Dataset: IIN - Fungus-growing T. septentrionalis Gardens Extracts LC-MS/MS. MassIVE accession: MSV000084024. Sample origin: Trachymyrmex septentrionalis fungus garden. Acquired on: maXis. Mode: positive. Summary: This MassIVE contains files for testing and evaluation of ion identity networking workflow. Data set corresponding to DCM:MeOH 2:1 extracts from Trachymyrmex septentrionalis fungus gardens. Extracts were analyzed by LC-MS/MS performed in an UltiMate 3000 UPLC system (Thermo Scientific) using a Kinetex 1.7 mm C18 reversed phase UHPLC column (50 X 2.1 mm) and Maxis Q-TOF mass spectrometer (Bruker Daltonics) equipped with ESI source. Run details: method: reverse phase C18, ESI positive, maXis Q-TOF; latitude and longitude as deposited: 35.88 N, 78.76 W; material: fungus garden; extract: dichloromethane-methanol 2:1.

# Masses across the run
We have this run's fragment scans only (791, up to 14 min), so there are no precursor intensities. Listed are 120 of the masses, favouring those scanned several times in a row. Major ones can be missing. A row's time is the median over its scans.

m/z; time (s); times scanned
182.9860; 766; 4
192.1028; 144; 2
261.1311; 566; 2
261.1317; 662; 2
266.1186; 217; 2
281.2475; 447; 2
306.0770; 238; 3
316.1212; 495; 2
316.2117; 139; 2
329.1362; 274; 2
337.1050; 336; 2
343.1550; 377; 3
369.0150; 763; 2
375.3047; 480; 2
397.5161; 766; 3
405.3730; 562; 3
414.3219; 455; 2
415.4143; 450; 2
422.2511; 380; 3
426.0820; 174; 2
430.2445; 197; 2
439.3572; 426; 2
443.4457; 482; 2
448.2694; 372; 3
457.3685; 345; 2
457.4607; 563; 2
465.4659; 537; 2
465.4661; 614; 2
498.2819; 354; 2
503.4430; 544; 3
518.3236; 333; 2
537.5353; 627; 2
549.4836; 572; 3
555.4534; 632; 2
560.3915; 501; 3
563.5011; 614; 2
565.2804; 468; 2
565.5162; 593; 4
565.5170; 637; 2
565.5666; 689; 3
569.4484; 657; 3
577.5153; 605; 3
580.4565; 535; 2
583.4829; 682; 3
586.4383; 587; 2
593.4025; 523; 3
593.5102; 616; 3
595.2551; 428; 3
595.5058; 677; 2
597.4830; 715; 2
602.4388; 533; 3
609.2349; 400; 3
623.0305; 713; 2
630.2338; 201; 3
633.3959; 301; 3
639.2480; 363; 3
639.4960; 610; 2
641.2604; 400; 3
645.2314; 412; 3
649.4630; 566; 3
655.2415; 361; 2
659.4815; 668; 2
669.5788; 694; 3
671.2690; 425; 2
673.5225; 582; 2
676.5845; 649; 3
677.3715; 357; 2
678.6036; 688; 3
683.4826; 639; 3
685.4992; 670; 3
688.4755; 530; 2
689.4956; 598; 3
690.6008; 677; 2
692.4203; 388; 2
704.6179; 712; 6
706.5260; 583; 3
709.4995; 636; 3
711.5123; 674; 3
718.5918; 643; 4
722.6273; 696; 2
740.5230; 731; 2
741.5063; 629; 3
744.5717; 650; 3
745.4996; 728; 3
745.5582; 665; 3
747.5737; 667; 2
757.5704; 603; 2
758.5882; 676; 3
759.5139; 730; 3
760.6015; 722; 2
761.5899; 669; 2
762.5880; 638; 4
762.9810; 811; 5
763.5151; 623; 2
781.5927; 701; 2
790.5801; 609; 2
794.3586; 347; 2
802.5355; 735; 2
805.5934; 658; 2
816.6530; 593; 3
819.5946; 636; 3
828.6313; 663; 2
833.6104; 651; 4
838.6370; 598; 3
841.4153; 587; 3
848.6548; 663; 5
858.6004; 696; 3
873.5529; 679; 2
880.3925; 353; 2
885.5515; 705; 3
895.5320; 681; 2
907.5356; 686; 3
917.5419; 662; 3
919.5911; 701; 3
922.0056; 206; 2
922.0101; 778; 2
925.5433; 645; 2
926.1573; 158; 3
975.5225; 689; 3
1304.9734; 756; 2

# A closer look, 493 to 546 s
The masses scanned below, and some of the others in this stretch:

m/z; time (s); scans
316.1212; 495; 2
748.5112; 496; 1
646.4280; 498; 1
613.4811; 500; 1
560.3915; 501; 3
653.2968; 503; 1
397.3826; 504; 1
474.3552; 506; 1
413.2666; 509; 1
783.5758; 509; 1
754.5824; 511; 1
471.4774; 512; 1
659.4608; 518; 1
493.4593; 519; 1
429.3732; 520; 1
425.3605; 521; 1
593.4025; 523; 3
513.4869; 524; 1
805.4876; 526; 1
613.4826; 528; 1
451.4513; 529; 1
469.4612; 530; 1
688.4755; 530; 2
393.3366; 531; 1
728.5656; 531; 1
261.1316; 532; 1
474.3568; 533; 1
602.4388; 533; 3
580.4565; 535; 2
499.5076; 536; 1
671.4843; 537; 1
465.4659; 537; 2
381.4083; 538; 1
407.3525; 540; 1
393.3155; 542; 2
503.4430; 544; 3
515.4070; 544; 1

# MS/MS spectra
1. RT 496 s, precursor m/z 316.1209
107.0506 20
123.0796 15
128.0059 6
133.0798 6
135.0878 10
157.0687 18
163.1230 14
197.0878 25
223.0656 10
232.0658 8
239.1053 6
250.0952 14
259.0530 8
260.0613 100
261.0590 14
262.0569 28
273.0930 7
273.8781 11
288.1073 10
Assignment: Ion formula C17H19ClN3O+; adduct and structure open. Some main peaks are unassigned, so the spectrum may be mixed.

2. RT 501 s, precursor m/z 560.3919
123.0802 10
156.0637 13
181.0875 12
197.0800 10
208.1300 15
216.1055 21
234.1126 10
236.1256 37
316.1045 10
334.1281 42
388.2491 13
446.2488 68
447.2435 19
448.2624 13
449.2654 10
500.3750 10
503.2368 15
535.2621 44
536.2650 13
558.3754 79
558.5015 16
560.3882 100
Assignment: Best ion formula, uncertain: C31H55NNaO6+. This scan alone may not settle the call.

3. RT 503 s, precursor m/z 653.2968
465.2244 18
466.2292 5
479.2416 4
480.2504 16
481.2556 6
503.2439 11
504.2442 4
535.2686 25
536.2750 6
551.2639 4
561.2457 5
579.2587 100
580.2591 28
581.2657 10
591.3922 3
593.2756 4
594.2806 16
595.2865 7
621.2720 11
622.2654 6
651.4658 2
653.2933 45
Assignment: Likely formula C37H40N4O7 ([M+H]+, ion C37H41N4O7+).
Annotated peaks:
- 551.2639 = C33H35N4O4+ loss of C4H6O3
- 579.2587 = C34H35N4O5+ loss of C3H6O2
- 593.2756 = C35H37N4O5+ loss of C2H4O2
- 621.2720 = C36H37N4O6+ loss of CH4O
- 653.2933 = C37H41N4O7+ (precursor)
Ranked candidates for C37H40N4O7 [M+H]+:
- C=Cc1c2[nH]c(c1C)C=C1N=C(C(=C(O)C(=O)OC)C3=NC(=CC4=NC(=C2)C(C)=C4CC)C(C)=C3C(=O)OC)C(CCC(=O)OC)C1C 0.13
- not listed 0.87

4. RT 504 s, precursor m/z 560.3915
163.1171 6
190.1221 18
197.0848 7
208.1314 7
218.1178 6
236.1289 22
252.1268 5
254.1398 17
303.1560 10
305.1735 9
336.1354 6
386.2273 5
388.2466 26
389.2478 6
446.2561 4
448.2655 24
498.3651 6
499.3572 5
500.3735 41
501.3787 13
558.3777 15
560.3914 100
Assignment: Likely formula C31H55NO6 ([M+Na]+, ion C31H55NNaO6+).
Annotated peaks:
- 190.1221 = C12H16NO+
- 218.1178 = C13H16NO2+
- 236.1289 = C13H18NO3+
- 254.1398 = C13H20NO4+
- 303.1560 = C16H24NaO4+
- 386.2273 = C21H33NNaO4+ loss of C10H22O2
- 388.2466 = C21H35NNaO4+ loss of C10H20O2
- 448.2655 = C23H39NNaO6+ loss of C8H16
- 560.3914 = C31H55NNaO6+ (precursor)

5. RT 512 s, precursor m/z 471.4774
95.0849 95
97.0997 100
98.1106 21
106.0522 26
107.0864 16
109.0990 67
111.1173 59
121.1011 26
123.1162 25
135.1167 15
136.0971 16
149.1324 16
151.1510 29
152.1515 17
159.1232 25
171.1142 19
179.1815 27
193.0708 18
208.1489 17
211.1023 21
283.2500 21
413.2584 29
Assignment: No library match. No confident formula. Small ions: 149.1324 C11H17+, 136.0971 C5H14NO3+, 135.1167 C10H15+, 121.1011 C9H13+, 111.1173 C8H15+, 107.0864 C8H11+.

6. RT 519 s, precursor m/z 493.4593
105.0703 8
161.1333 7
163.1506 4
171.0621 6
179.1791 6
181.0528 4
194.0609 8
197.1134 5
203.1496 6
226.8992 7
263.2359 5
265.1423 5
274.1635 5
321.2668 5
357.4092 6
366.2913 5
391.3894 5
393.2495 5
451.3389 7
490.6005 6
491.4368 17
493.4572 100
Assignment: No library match. No confident formula. Small ions: 161.1333 C12H17+, 105.0703 C8H9+.

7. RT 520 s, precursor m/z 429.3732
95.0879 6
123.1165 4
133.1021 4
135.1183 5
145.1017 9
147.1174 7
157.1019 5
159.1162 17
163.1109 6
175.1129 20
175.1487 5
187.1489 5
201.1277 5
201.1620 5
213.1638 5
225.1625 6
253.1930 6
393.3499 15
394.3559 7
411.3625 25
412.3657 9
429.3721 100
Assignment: Likely formula C29H48O2 ([M+H]+, ion C29H49O2+). Likely class: Steroids and steroid derivatives.
Annotated peaks:
- 123.1165 = C9H15+
- 133.1021 = C10H13+
- 145.1017 = C11H13+
- 147.1174 = C11H15+
- 157.1019 = C12H13+
- 159.1162 = C12H15+
- 163.1109 = C11H15O+
- 175.1129 = C12H15O+
- 175.1487 = C13H19+
- 187.1489 = C14H19+
- 201.1277 = C14H17O+
- 201.1620 = C15H21+
- 213.1638 = C16H21+
- 225.1625 = C17H21+
- 393.3499 = C29H45+ loss of 2 H2O
- 411.3625 = C29H47O+ loss of H2O
- 429.3721 = C29H49O2+ (precursor)
Ranked candidates for C29H48O2 [M+H]+:
- CCC(CCC(C)C1CCC2C3C(=O)C=C4CC(O)CCC4(C)C3CCC12C)C(C)C 0.24
- 6alpha-hydroxystigmast-4-en-3-one, CCC(CCC(C)C1CCC2C3CC(O)C4=CC(=O)CCC4(C)C3CCC12C)C(C)C 0.10
- CCC(CCC(C)C1CCC2C3C(C=O)=C4CC(O)CCC4(C)C3CCC12C)C(C)C 0.05
- not listed 0.61

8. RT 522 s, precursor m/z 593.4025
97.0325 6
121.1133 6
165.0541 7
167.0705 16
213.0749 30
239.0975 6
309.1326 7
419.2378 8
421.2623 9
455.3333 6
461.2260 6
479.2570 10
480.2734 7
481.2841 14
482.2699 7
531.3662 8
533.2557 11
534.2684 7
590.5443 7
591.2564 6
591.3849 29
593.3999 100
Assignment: Ion formula C32H58NaO8+; adduct and structure open. This scan alone may not settle the call.

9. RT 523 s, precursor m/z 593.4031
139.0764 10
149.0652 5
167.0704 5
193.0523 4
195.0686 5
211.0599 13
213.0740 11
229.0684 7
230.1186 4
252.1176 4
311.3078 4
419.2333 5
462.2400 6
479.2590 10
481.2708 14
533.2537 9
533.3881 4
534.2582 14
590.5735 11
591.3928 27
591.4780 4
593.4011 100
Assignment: Ion formula C32H58NaO8+; adduct and structure open. This scan alone may not settle the call.

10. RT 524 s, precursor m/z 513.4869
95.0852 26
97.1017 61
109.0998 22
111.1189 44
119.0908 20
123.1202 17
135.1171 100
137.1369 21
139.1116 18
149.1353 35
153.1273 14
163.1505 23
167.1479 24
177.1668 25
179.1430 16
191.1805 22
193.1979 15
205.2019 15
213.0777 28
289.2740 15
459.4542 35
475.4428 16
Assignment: Best ion formula, uncertain: C32H65O4+. Some main peaks are unassigned, so the spectrum may be mixed.

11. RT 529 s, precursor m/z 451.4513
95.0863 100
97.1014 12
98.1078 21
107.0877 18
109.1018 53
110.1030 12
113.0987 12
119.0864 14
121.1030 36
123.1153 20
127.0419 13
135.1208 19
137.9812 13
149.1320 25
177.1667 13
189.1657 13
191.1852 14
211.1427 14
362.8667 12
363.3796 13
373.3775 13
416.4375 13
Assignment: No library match. No confident formula. Small ions: 119.0864 C9H11+, 109.1018 C8H13+, 97.1014 C7H13+, 95.0863 C7H11+.

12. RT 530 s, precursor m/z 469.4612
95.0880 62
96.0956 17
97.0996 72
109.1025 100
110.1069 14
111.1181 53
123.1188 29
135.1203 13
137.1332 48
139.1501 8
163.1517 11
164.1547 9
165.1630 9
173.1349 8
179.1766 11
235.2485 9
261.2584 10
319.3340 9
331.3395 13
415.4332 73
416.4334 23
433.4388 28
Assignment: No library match. No confident formula. Mass differences fit 2 H2O to 433.4388. Small ions: 137.1332 C10H17+, 111.1181 C8H15+.

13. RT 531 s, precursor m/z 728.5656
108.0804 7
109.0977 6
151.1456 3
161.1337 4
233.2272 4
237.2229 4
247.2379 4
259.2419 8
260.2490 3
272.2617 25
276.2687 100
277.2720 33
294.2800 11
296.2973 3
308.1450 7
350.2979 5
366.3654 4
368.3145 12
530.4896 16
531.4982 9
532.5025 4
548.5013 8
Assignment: Lipid HexCer 35:2;O3 (C41H77NO9, [M+H]+); chains and positions are not fixed.
Annotated peaks:
- 108.0804 = C7H10N+
- 161.1337 = C12H17+
- 237.2229 = C16H29O+
- 259.2419 = C19H31+
- 276.2687 = C19H34N+
- 294.2800 = C19H36NO+
- 368.3145 = C22H42NO3+
- 531.4982 = C32H67O5+ loss of C9H11NO4
- 548.5013 = C35H66NO3+ loss of C6H12O6

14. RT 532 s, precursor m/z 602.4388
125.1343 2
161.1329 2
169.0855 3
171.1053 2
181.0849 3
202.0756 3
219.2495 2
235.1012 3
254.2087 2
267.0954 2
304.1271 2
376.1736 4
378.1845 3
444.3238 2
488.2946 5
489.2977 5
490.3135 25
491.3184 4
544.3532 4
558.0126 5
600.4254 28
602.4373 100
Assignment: Best ion formula, uncertain: C34H61NNaO6+.

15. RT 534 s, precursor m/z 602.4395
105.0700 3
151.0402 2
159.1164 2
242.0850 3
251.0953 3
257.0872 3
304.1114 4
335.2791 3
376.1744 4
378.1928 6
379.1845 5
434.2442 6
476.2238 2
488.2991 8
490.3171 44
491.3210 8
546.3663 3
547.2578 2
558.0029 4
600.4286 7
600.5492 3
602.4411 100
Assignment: Best ion formula, uncertain: C34H61NNaO6+. This scan alone may not settle the call.
Annotated peaks:
- 105.0700 = C8H9+
- 151.0402 = C8H7O3+
- 159.1164 = C12H15+
- 335.2791 = C18H39O5+
- 376.1744 = C18H27NNaO6+
- 488.2991 = C26H43NNaO6+ loss of C8H18
- 490.3171 = C26H45NNaO6+ loss of C8H16
- 602.4411 = C34H61NNaO6+ (precursor)

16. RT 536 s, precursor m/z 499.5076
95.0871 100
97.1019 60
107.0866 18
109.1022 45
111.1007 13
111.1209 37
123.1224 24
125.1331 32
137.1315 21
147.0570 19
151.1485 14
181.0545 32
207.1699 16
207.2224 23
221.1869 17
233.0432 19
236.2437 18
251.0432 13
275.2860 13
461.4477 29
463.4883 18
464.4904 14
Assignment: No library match. No confident formula. Mass differences fit 2 H2O to 463.4883. Small ions: 151.1485 C11H19+, 125.1331 C9H17+, 109.1022 C8H13+, 107.0866 C8H11+, 97.1019 C7H13+.

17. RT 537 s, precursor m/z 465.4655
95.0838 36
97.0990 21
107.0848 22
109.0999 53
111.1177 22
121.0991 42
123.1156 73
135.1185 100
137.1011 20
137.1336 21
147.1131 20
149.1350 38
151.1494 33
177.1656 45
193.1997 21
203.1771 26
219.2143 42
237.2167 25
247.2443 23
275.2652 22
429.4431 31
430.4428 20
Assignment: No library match. No confident formula. Mass differences fit 2 H2O to 429.4431. Small ions: 151.1494 C11H19+, 137.1336 C10H17+, 111.1177 C8H15+.

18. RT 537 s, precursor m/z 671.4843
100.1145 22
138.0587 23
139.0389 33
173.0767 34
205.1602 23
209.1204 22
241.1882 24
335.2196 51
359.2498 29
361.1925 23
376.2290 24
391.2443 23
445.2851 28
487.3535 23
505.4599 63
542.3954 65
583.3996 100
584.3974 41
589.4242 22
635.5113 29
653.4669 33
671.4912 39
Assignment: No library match. No confident formula. Mass differences fit HCl to 635.5113.

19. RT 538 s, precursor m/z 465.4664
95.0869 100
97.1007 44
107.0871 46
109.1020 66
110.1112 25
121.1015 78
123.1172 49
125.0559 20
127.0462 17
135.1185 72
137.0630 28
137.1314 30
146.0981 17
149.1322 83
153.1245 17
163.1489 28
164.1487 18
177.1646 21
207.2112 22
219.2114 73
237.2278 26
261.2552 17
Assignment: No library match. No confident formula. Small ions: 163.1489 C12H19+, 149.1322 C11H17+, 123.1172 C9H15+, 121.1015 C9H13+, 109.1020 C8H13+, 97.1007 C7H13+.

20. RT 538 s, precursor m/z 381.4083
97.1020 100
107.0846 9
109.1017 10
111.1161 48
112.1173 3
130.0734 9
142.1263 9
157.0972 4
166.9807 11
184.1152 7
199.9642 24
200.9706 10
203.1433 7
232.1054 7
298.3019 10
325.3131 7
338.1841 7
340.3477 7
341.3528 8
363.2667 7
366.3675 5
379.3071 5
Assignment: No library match. Candidate ion formulas, none certain: C26H53O+, score 0.49. Small ions: 111.1161 C8H15+, 109.1017 C8H13+, 97.1020 C7H13+.

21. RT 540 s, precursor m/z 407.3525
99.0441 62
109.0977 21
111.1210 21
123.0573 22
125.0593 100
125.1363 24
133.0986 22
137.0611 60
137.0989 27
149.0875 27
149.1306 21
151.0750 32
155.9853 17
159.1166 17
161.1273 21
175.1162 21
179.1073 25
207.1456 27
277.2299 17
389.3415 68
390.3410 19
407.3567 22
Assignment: Best ion formula, uncertain: C26H47O3+.

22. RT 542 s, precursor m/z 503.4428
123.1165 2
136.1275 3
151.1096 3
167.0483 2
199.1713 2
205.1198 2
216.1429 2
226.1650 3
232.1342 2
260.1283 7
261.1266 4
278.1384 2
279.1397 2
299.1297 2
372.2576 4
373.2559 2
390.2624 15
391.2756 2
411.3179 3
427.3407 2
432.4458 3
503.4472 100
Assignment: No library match. No confident formula. Small ions: 123.1165 C9H15+.

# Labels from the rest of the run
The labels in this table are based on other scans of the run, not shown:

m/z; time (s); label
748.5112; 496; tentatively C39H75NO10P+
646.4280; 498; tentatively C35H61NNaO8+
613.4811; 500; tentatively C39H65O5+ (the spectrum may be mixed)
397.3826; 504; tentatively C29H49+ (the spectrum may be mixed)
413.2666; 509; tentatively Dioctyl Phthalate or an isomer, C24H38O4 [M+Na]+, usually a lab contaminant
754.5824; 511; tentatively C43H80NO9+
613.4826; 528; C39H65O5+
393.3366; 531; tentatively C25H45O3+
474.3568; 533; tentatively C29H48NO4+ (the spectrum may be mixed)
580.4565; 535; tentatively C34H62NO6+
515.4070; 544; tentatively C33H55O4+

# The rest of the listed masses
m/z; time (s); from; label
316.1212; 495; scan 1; probably C17H19ClN3O+ (the spectrum may be mixed)
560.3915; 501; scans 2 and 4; probably C31H55NO6 [M+Na]+
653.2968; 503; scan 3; probably C37H40N4O7 [M+H]+
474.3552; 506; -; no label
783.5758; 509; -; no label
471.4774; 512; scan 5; no label
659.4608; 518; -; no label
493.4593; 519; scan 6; no label
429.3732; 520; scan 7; probably C29H48O2 [M+H]+
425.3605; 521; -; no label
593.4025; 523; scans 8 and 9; probably C32H58NaO8+
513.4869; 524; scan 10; tentatively C32H65O4+ (the spectrum may be mixed)
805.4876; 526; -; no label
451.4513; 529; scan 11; no label
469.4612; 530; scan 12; no label
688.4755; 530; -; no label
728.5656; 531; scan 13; HexCer 35:2;O3, C41H77NO9 [M+H]+
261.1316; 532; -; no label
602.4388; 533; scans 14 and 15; tentatively C34H61NNaO6+
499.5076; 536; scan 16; no label
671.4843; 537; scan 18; no label
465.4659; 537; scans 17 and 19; no label
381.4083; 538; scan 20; no label
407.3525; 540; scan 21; tentatively C26H47O3+
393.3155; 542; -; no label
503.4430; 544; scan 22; no label